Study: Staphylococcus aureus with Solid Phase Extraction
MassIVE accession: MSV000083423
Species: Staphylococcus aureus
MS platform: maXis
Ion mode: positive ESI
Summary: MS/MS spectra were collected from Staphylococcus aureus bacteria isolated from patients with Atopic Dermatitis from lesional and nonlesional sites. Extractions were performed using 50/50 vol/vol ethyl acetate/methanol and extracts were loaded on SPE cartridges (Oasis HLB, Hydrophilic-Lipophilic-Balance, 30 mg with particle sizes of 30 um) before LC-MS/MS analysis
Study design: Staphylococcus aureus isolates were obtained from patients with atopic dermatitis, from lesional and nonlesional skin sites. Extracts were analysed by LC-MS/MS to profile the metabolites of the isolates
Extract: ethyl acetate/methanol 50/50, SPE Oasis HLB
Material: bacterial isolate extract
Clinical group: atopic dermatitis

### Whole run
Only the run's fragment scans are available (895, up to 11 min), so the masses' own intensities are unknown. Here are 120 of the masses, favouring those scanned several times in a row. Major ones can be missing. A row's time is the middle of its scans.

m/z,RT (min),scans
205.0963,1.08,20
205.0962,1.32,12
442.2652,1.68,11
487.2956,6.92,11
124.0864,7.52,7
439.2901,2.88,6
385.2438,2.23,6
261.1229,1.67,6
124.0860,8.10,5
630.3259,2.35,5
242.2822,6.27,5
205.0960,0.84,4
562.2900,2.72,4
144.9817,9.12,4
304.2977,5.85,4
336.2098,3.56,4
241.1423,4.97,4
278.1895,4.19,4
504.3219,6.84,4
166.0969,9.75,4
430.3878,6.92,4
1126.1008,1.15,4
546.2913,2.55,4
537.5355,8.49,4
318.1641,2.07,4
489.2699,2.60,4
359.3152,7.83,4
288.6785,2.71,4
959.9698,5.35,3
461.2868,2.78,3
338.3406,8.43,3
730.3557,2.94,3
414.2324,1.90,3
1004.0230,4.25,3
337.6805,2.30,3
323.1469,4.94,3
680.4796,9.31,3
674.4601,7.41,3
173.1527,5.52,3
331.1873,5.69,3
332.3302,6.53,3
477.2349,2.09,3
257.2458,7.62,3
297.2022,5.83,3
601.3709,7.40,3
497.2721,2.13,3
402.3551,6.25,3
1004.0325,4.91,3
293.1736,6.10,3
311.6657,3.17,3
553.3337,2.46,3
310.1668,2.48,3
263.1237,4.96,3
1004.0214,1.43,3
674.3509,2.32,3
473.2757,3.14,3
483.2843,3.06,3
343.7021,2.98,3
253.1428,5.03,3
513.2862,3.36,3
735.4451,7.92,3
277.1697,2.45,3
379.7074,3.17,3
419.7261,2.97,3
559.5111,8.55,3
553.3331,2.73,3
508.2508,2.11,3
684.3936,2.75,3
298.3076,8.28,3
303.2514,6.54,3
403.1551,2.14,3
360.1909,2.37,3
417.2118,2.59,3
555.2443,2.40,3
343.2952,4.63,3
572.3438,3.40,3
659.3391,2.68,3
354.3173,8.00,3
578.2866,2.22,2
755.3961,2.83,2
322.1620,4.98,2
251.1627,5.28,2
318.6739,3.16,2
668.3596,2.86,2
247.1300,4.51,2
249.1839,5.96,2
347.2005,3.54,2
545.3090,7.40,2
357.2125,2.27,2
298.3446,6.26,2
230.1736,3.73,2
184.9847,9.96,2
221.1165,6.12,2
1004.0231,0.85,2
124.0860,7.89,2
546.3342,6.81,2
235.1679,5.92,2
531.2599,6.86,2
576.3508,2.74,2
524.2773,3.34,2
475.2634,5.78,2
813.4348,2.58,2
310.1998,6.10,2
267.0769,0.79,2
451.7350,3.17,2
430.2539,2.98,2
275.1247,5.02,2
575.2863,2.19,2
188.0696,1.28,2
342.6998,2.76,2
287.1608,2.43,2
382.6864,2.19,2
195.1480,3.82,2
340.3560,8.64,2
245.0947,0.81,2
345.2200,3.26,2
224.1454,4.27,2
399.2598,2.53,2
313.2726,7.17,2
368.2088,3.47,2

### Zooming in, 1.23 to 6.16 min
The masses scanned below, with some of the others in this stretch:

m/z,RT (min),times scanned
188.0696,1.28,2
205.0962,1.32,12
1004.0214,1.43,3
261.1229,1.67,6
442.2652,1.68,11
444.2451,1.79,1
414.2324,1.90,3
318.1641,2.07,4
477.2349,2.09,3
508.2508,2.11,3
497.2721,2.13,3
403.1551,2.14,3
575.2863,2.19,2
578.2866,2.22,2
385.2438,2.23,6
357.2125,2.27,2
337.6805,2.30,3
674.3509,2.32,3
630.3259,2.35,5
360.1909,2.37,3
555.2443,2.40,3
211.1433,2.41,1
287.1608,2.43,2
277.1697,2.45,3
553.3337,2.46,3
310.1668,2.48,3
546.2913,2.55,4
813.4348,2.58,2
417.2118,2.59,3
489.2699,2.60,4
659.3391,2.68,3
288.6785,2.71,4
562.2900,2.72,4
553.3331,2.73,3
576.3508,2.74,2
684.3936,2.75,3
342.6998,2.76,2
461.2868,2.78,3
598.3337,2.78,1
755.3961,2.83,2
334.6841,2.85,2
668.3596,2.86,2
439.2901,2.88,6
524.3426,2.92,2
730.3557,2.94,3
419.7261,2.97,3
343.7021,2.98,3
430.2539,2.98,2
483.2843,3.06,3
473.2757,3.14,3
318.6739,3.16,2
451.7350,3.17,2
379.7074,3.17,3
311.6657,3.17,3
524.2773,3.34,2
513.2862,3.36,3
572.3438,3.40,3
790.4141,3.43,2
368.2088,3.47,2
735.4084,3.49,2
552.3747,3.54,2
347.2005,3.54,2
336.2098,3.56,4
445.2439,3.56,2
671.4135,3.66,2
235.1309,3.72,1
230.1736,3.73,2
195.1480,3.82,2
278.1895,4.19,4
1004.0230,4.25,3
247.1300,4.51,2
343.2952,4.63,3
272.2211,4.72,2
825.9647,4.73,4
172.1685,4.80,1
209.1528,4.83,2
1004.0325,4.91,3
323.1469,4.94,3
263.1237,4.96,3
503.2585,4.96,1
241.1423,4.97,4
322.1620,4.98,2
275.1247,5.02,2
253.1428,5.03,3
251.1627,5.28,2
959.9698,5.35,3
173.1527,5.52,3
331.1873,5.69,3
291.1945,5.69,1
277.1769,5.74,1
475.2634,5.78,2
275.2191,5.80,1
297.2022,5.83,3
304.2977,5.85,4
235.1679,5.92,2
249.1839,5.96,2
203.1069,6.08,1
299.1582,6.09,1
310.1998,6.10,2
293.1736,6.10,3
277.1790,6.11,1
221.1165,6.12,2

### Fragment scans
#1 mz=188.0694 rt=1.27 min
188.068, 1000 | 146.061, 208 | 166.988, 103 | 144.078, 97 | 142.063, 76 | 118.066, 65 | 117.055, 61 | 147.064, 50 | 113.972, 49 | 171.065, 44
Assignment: Ion formula C11H10NO2+; adduct and structure open. Estimated probability 0.99.
Peak assignments: 188.068 C11H10NO2+ (precursor); 146.061 C9H8NO+; 142.063 C10H8N+; 118.066 C8H8N+

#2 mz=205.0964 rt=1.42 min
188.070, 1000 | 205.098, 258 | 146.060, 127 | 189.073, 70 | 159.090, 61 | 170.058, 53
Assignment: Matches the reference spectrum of Tryptophan. Formula C11H12N2O2, ion [M+H]+, structure NC(Cc1c[nH]c2ccccc12)C(=O)O. Could also be O=C(O)CNCc1c[nH]c2ccccc12. (Organoheterocyclic compounds > Indoles and derivatives).
Peak assignments: 205.098 C11H13N2O2+ (precursor); 188.070 C11H10NO2+; 170.058 C11H8NO+; 159.090 C10H11N2+; 146.060 C9H8NO+

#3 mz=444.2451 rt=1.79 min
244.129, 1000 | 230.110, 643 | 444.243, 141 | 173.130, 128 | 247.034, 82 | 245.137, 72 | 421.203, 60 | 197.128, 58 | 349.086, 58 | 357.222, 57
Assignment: Ion C19H34N5O7+, likely [M+H]+ of C19H33N5O7; structure open. Estimated probability 0.91.
Peak assignments: 444.243 C19H34N5O7+ (precursor); 245.137 C12H21O5+; 244.129 C10H18N3O4+; 197.128 C10H17N2O2+; 173.130 C8H17N2O2+
Structure candidates for C19H33N5O7 [M+H]+, most likely first: CCC(C)C(NC(=O)C(N)CO)C(=O)N1CCCC1C(=O)NC(CCC(N)=O)C(=O)O (in silico) 9%; CC(C)CC(NC(=O)C(N)CO)C(=O)N1CCCC1C(=O)NC(CCC(N)=O)C(=O)O (in silico) 6%; other 85%

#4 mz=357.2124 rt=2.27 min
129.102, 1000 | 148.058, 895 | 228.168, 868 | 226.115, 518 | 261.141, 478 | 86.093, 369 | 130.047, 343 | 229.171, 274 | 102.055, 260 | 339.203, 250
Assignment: Ion formula C16H29N4O5+; adduct and structure open. Estimated probability 0.94.
Peak assignments: 339.203 C16H27N4O4+; 261.141 C11H21N2O5+; 228.168 C11H22N3O2+; 226.115 C10H16N3O3+; 129.102 C6H13N2O+; 102.055 C4H8NO2+

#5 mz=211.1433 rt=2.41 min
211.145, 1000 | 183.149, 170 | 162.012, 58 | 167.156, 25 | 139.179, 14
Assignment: Ion formula C11H19N2O2+; adduct and structure open. Estimated probability 0.95. Class: Carboxylic acids and derivatives. May be an in-source fragment.
Peak assignments: 211.145 C11H19N2O2+ (precursor); 183.149 C10H19N2O+

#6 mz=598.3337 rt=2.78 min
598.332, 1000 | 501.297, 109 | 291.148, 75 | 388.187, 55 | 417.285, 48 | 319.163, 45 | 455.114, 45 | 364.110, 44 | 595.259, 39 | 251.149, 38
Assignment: Ion C28H45N7NaO6+, likely [M+Na]+ of C28H45N7O6; structure open. Estimated probability 0.85. Class: Polypeptides. This ion alone may not settle the call.

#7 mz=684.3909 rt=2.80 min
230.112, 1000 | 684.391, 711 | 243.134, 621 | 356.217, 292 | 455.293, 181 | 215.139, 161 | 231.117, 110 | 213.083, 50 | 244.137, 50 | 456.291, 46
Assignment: Ion C31H54N7O10+, likely [M+H]+ of C31H53N7O10; structure open. Estimated probability 0.91. Class: Carboxylic acids and derivatives.
Peak assignments: 684.391 C31H54N7O10+ (precursor); 215.139 C10H19N2O3+; 213.083 C4H13N4O6+

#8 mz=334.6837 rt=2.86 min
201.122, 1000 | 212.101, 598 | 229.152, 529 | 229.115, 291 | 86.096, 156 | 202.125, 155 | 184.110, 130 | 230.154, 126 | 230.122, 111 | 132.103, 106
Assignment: Fragments with one fitting formula: 86.096 C5H12N+. No formula scored well. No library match.

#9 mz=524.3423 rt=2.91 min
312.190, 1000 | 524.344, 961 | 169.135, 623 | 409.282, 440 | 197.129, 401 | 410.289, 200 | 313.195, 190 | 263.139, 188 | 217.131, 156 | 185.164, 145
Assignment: Ion C26H46N5O6+, likely [M+H]+ of C26H45N5O6; structure open. Estimated probability 0.94. Class: Polypeptides.
Peak assignments: 524.344 C26H46N5O6+ (precursor); 312.190 C15H26N3O4+; 197.129 C10H17N2O2+; 185.164 C10H21N2O+; 169.135 C9H17N2O+
Structure candidates for C26H45N5O6 [M+H]+, most likely first: CC(C)CC(NC(=O)C(N)C(C)C)C(=O)N1CCCC1C(=O)NC(C(=O)N1CCCC1C(=O)O)C(C)C 13%; CCC(C)C(NC(=O)C(N)C(C)C)C(=O)N1CCCC1C(=O)NC(C(=O)N1CCCC1C(=O)O)C(C)C (in silico) 3%; other 84%

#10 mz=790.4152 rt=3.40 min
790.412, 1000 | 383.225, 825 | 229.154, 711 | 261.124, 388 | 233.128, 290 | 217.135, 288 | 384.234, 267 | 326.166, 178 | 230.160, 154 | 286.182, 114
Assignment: [M+H]+ of C41H55N7O9; a weak lead is CCC(C)C(NC(=O)C1CCCN1C(=O)CNC(=O)C1CCCN1C(=O)C(Cc1ccccc1)NC(=O)C1CCCN1C(=O)C(N)Cc1ccc(O)cc1)C(=O)O or something close to it. Estimated probability 0.65.
Peak assignments: 790.412 C41H56N7O9+ (precursor); 233.128 C13H17N2O2+; 229.154 C11H21N2O3+; 217.135 C13H17N2O+

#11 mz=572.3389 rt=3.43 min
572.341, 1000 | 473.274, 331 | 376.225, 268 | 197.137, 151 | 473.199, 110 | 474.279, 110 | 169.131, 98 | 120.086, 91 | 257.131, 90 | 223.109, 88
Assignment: [M+H]+ of C30H45N5O6; a weak lead is CC(C)CC(NC(=O)C(Cc1ccccc1)NC(=O)C1CCCN1C(=O)C1CCCN1C(=O)C(N)C(C)C)C(=O)O or something close to it. Estimated probability 0.51. Class: Polypeptides. This scan alone may not settle the call.
Peak assignments: 572.341 C30H46N5O6+ (precursor); 473.274 C25H37N4O5+; 257.131 C20H17+
Structure candidates for C30H45N5O6 [M+H]+, most likely first: CC(C)CC(NC(=O)C(Cc1ccccc1)NC(=O)C1CCCN1C(=O)C1CCCN1C(=O)C(N)C(C)C)C(=O)O 36%; CCC(C)C(NC(=O)C(Cc1ccccc1)NC(=O)C1CCCN1C(=O)C1CCCN1C(=O)C(N)C(C)C)C(=O)O (in silico) 3%; other 61%

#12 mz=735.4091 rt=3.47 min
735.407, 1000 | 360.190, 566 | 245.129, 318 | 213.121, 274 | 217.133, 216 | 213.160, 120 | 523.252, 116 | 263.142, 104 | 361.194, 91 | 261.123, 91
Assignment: [M+H]+ of C39H54N6O8; a weak lead is CC(C)CC(N)C(=O)NC(C(=O)NC(Cc1ccc(O)cc1)C(=O)N1CCCC1C(=O)NC(Cc1ccccc1)C(=O)N1CCCC1C(=O)O)C(C)C or something close to it. Estimated probability 0.52. Class: Polypeptides.
Peak assignments: 735.407 C39H55N6O8+ (precursor); 263.142 C19H19O+; 261.123 C14H17N2O3+; 217.133 C13H17N2O+; 213.160 C11H21N2O2+
Structure candidates for C39H54N6O8 [M+H]+, most likely first: CC(C)CC(N)C(=O)NC(C(=O)NC(Cc1ccc(O)cc1)C(=O)N1CCCC1C(=O)NC(Cc1ccccc1)C(=O)N1CCCC1C(=O)O)C(C)C 38%; CCC(C)C(NC(=O)C(N)C(C)C)C(=O)NC(Cc1ccc(O)cc1)C(=O)N1CCCC1C(=O)NC(Cc1ccccc1)C(=O)N1CCCC1C(=O)O (in silico) 3%; other 59%

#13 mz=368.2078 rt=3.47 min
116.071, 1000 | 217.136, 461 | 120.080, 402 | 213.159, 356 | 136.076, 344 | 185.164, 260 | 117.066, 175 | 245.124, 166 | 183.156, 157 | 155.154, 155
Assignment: Fragments with one fitting formula: 155.154 C9H19N2+, 116.071 C5H10NO2+. No formula scored well. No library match.

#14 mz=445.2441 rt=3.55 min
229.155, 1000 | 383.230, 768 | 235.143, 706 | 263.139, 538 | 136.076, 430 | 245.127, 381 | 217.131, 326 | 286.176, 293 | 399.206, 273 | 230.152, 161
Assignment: Candidate ion formulas, none certain: C23H33N4O5+ 0.10. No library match.

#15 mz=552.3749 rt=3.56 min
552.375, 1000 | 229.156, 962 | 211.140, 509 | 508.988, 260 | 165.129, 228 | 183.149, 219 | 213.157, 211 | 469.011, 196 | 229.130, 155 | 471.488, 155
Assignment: Best ion formula, uncertain: C28H50N5O6+. This scan alone may not settle the call. Estimated probability 0.70.
Peak assignments: 552.375 C28H50N5O6+ (precursor); 211.140 C6H19N4O4+; 183.149 C10H19N2O+
Structure candidates for C28H49N5O6 [M+H]+, most likely first: CCC(C)C(N)C(=O)N1CCCC1C(=O)NC(C(=O)N1CCCC1C(=O)NC(C(=O)O)C(C)CC)C(C)CC (in silico) 12%; other 88%

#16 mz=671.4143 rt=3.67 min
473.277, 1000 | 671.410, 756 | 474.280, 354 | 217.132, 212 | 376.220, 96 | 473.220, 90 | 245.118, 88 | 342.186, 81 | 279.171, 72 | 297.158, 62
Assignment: [M+H]+ of C35H54N6O7; a weak lead is CC(C)CC(NC(=O)C(Cc1ccccc1)NC(=O)C1CCCN1C(=O)C1CCCN1C(=O)C(NC(=O)C(N)C(C)C)C(C)C)C(=O)O or something close to it. Estimated probability 0.52. Class: Polypeptides. This scan alone may not settle the call.
Peak assignments: 671.410 C35H55N6O7+ (precursor); 473.277 C25H37N4O5+; 217.132 C13H17N2O+

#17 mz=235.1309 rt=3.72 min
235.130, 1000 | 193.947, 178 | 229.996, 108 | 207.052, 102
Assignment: Ion formula C12H20NaO3+; adduct and structure open. This ion alone may not settle the call.

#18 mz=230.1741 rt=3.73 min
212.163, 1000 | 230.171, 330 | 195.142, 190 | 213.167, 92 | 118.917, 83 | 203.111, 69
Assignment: Ion C12H24NO3+, likely [M+H]+ of C12H23NO3; structure open. Estimated probability 0.78.
Peak assignments: 212.163 C12H22NO2+

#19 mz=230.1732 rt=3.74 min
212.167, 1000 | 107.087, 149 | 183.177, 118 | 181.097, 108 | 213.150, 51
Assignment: Best ion formula, uncertain: C12H24NO3+. Much of the strong signal is not assigned to this ion.

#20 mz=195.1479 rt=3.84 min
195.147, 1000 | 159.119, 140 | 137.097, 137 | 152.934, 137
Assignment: Best ion formula, uncertain: C11H19N2O+. This scan alone may not settle the call.

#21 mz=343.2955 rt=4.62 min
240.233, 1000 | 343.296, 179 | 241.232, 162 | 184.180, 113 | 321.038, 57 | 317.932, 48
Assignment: Ion formula C19H39N2O3+; adduct and structure open. Estimated probability 1.00.
Peak assignments: 343.296 C19H39N2O3+ (precursor); 240.233 C15H30NO+

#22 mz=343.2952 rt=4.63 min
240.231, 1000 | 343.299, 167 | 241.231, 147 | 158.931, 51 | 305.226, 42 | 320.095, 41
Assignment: Best ion formula, uncertain: C19H39N2O3+. Estimated probability 0.85.
Peak assignments: 240.231 C15H30NO+

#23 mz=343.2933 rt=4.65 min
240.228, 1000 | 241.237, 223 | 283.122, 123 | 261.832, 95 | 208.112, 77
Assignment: Best ion formula, uncertain: C19H39N2O3+. Much of the strong signal is not assigned to this ion.

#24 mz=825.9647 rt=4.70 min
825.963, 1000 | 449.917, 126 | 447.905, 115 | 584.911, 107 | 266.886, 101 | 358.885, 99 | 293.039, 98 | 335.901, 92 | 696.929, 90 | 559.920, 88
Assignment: No formula scored well. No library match.

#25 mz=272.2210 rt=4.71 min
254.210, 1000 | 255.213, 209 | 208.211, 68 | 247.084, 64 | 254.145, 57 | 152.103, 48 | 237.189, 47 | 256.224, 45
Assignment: Ion formula C15H30NO3+; adduct and structure open. Estimated probability 0.98.
Peak assignments: 254.210 C15H28NO2+
Structure candidates for C15H29NO3 [M+H]+, most likely first: CCCCCC(O)C=CCNCCCCCC(=O)O 15%; other 85%

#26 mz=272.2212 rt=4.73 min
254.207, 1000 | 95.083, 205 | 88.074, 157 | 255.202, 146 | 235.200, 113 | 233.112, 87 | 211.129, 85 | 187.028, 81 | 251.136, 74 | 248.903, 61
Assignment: Best ion formula, uncertain: C15H30NO3+.

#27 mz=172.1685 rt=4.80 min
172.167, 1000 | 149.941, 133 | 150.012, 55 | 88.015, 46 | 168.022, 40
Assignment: Best ion formula, uncertain: C10H22NO+.

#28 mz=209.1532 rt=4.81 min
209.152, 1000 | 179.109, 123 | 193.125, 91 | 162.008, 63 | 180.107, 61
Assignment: Best ion formula, uncertain: C13H21O2+. This spectrum alone may not be enough to confirm it.

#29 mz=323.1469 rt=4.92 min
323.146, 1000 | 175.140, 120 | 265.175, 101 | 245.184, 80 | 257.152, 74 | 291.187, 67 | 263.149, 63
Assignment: Best ion formula, uncertain: C15H24NaO6+. This scan alone may not settle the call.

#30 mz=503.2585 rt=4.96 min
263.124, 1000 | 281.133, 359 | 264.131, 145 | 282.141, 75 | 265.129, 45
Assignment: Ion formula C26H40NaO8+; adduct and structure open. Estimated probability 0.96.
Peak assignments: 281.133 C13H22NaO5+

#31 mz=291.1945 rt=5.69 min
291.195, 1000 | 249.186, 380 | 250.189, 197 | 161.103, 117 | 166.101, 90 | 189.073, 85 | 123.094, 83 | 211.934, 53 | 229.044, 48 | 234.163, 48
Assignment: Ion formula C18H27O3+; adduct and structure open. This scan alone may not settle the call. Estimated probability 0.97.
Peak assignments: 291.195 C18H27O3+ (precursor); 249.186 C16H25O2+

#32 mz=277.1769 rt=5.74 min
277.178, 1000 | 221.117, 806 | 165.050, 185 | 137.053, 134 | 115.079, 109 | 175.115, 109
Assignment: Best ion formula, uncertain: C17H25O3+. Estimated probability 0.60.
Peak assignments: 277.178 C17H25O3+ (precursor); 221.117 C13H17O3+

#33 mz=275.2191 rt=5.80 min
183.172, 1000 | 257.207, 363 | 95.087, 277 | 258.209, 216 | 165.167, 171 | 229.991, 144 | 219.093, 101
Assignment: Losses from the precursor: H2O to 257.207. No formula scored well. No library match.

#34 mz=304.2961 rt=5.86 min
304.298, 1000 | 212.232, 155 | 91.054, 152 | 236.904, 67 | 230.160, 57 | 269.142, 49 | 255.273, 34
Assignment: Best ion formula, uncertain: C21H38N+. This scan alone may not settle the call.

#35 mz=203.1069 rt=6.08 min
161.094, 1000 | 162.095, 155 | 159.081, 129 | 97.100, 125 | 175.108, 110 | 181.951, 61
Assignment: Ion formula C13H15O2+; adduct and structure open. Estimated probability 0.98.
Peak assignments: 161.094 C11H13O+; 159.081 C11H11O+

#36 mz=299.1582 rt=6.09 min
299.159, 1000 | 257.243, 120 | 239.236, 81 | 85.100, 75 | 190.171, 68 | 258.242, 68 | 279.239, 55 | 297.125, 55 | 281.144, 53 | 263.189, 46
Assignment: Best ion formula, uncertain: C17H24NaO3+. This ion alone may not settle the call.

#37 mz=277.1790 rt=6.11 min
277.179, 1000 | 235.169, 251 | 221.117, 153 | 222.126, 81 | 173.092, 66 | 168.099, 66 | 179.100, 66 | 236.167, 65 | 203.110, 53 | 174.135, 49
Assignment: Best ion formula, uncertain: C17H25O3+.

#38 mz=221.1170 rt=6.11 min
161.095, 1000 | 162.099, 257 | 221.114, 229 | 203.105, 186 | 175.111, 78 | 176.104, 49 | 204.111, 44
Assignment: Ion formula C13H17O3+; adduct and structure open. Estimated probability 1.00.
Peak assignments: 221.114 C13H17O3+ (precursor); 203.105 C13H15O2+; 175.111 C12H15O+; 161.095 C11H13O+

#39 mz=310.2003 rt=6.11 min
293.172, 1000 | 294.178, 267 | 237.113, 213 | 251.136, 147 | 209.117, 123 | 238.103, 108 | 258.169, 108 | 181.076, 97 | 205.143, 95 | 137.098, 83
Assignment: Best ion formula, uncertain: C17H28NO4+. This ion alone may not settle the call. Estimated probability 0.68.
Peak assignments: 293.172 C17H25O4+; 258.169 C13H24NO4+; 237.113 C13H17O4+; 209.117 C12H17O3+; 205.143 C10H21O4+

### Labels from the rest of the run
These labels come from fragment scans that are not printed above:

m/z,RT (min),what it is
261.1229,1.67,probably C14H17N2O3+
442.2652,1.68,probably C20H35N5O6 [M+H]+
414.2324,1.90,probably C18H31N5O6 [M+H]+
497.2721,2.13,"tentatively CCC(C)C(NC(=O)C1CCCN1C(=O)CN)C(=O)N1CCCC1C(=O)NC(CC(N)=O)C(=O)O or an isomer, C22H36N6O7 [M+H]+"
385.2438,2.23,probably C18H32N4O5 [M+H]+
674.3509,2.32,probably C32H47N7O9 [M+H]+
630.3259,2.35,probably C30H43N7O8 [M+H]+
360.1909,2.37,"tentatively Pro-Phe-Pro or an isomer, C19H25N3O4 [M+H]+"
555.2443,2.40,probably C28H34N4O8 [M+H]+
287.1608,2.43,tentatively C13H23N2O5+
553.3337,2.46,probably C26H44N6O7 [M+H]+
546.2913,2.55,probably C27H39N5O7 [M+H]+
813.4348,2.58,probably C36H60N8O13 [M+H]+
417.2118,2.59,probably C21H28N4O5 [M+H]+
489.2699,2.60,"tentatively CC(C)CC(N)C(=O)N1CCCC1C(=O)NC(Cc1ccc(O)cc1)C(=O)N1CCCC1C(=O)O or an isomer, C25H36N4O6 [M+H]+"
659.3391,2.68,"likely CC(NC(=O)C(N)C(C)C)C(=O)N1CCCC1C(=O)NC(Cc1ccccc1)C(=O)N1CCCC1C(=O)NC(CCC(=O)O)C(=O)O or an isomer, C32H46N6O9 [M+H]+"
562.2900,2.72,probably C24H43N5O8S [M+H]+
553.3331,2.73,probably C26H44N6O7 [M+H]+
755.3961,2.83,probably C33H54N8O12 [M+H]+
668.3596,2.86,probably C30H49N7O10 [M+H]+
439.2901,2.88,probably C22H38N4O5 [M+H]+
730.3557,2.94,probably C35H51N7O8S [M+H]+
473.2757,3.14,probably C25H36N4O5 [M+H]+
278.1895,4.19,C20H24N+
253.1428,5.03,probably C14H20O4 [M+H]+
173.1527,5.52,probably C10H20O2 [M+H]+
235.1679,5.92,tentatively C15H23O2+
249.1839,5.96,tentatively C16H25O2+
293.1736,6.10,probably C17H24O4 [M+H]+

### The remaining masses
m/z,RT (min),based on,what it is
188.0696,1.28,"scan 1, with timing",probably [M+H-NH3]+ of the molecule that gives 205.0962 (putatively Tryptophan or an isomer)
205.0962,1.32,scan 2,"putatively Tryptophan or an isomer, C11H12N2O2 [M+H]+"
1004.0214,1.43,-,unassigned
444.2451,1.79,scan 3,probably C19H33N5O7 [M+H]+
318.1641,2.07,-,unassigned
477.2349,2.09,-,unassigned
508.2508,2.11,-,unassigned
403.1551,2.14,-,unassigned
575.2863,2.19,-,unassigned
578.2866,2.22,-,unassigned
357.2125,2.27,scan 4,C16H29N4O5+
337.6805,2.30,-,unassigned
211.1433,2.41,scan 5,C11H19N2O2+
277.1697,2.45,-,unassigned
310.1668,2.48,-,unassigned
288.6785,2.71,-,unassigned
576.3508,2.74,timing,probably [M+H]+ of the molecule that gives 598.3337 (C28H45N7O6)
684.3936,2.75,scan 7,probably C31H53N7O10 [M+H]+
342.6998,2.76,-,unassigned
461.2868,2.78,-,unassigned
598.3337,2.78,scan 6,probably C28H45N7O6 [M+Na]+
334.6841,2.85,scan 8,unassigned
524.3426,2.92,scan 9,probably C26H45N5O6 [M+H]+
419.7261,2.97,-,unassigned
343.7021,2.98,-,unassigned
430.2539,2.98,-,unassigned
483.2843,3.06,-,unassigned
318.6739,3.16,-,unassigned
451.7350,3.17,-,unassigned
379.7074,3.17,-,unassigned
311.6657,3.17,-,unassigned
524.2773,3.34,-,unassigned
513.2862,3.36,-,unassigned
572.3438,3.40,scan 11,"tentatively CC(C)CC(NC(=O)C(Cc1ccccc1)NC(=O)C1CCCN1C(=O)C1CCCN1C(=O)C(N)C(C)C)C(=O)O or an isomer, C30H45N5O6 [M+H]+"
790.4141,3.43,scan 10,"tentatively CCC(C)C(NC(=O)C1CCCN1C(=O)CNC(=O)C1CCCN1C(=O)C(Cc1ccccc1)NC(=O)C1CCCN1C(=O)C(N)Cc1ccc(O)cc1)C(=O)O or an isomer, C41H55N7O9 [M+H]+"
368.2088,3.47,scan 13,unassigned
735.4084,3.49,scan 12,"tentatively CC(C)CC(N)C(=O)NC(C(=O)NC(Cc1ccc(O)cc1)C(=O)N1CCCC1C(=O)NC(Cc1ccccc1)C(=O)N1CCCC1C(=O)O)C(C)C or an isomer, C39H54N6O8 [M+H]+"
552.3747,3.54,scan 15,tentatively C28H50N5O6+
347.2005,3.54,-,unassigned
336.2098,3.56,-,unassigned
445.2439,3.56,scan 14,unassigned
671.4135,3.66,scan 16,"tentatively CC(C)CC(NC(=O)C(Cc1ccccc1)NC(=O)C1CCCN1C(=O)C1CCCN1C(=O)C(NC(=O)C(N)C(C)C)C(C)C)C(=O)O or an isomer, C35H54N6O7 [M+H]+"
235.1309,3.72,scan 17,probably C12H20NaO3+
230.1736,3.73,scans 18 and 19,probably C12H23NO3 [M+H]+
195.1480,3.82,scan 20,tentatively C11H19N2O+
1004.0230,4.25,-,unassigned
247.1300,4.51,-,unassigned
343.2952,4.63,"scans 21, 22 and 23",C19H39N2O3+
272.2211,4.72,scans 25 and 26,C15H30NO3+
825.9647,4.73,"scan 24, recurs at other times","unassigned (perhaps background, or a peak's tail)"
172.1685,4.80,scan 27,tentatively C10H22NO+
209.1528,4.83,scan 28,tentatively C13H21O2+
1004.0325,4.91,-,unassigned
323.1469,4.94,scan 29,tentatively C15H24NaO6+
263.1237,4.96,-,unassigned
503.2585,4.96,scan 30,C26H40NaO8+
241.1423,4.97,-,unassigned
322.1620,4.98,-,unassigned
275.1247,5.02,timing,probably [M+Na]+ of the molecule that gives 253.1428 (C14H20O4)
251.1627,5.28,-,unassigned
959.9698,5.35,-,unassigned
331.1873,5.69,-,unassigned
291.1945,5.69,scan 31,probably C18H27O3+
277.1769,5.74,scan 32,tentatively C17H25O3+
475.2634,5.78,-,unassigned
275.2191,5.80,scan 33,unassigned
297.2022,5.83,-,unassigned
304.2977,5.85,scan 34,tentatively C21H38N+
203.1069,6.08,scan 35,C13H15O2+
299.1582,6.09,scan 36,tentatively C17H24NaO3+
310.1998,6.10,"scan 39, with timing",probably [M+NH4]+ of the molecule that gives 293.1736 (C17H24O4)
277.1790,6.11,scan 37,tentatively C17H25O3+
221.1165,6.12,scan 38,C13H17O3+

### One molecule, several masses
- At 1.32 min, 2 masses probably come from one molecule, putatively Tryptophan or an isomer (C11H12N2O2): 205.0962 [M+H]+ and 188.0696 [M+H-NH3]+.
- At 2.78 min, 2 masses probably come from one molecule, C28H45N7O6: 598.3337 [M+Na]+ and 576.3508 [M+H]+.
- At 5.03 min, 2 masses probably come from one molecule, C14H20O4: 253.1428 [M+H]+ and 275.1247 [M+Na]+.
- At 6.10 min, 2 masses probably come from one molecule, C17H24O4: 293.1736 [M+H]+ and 310.1998 [M+NH4]+.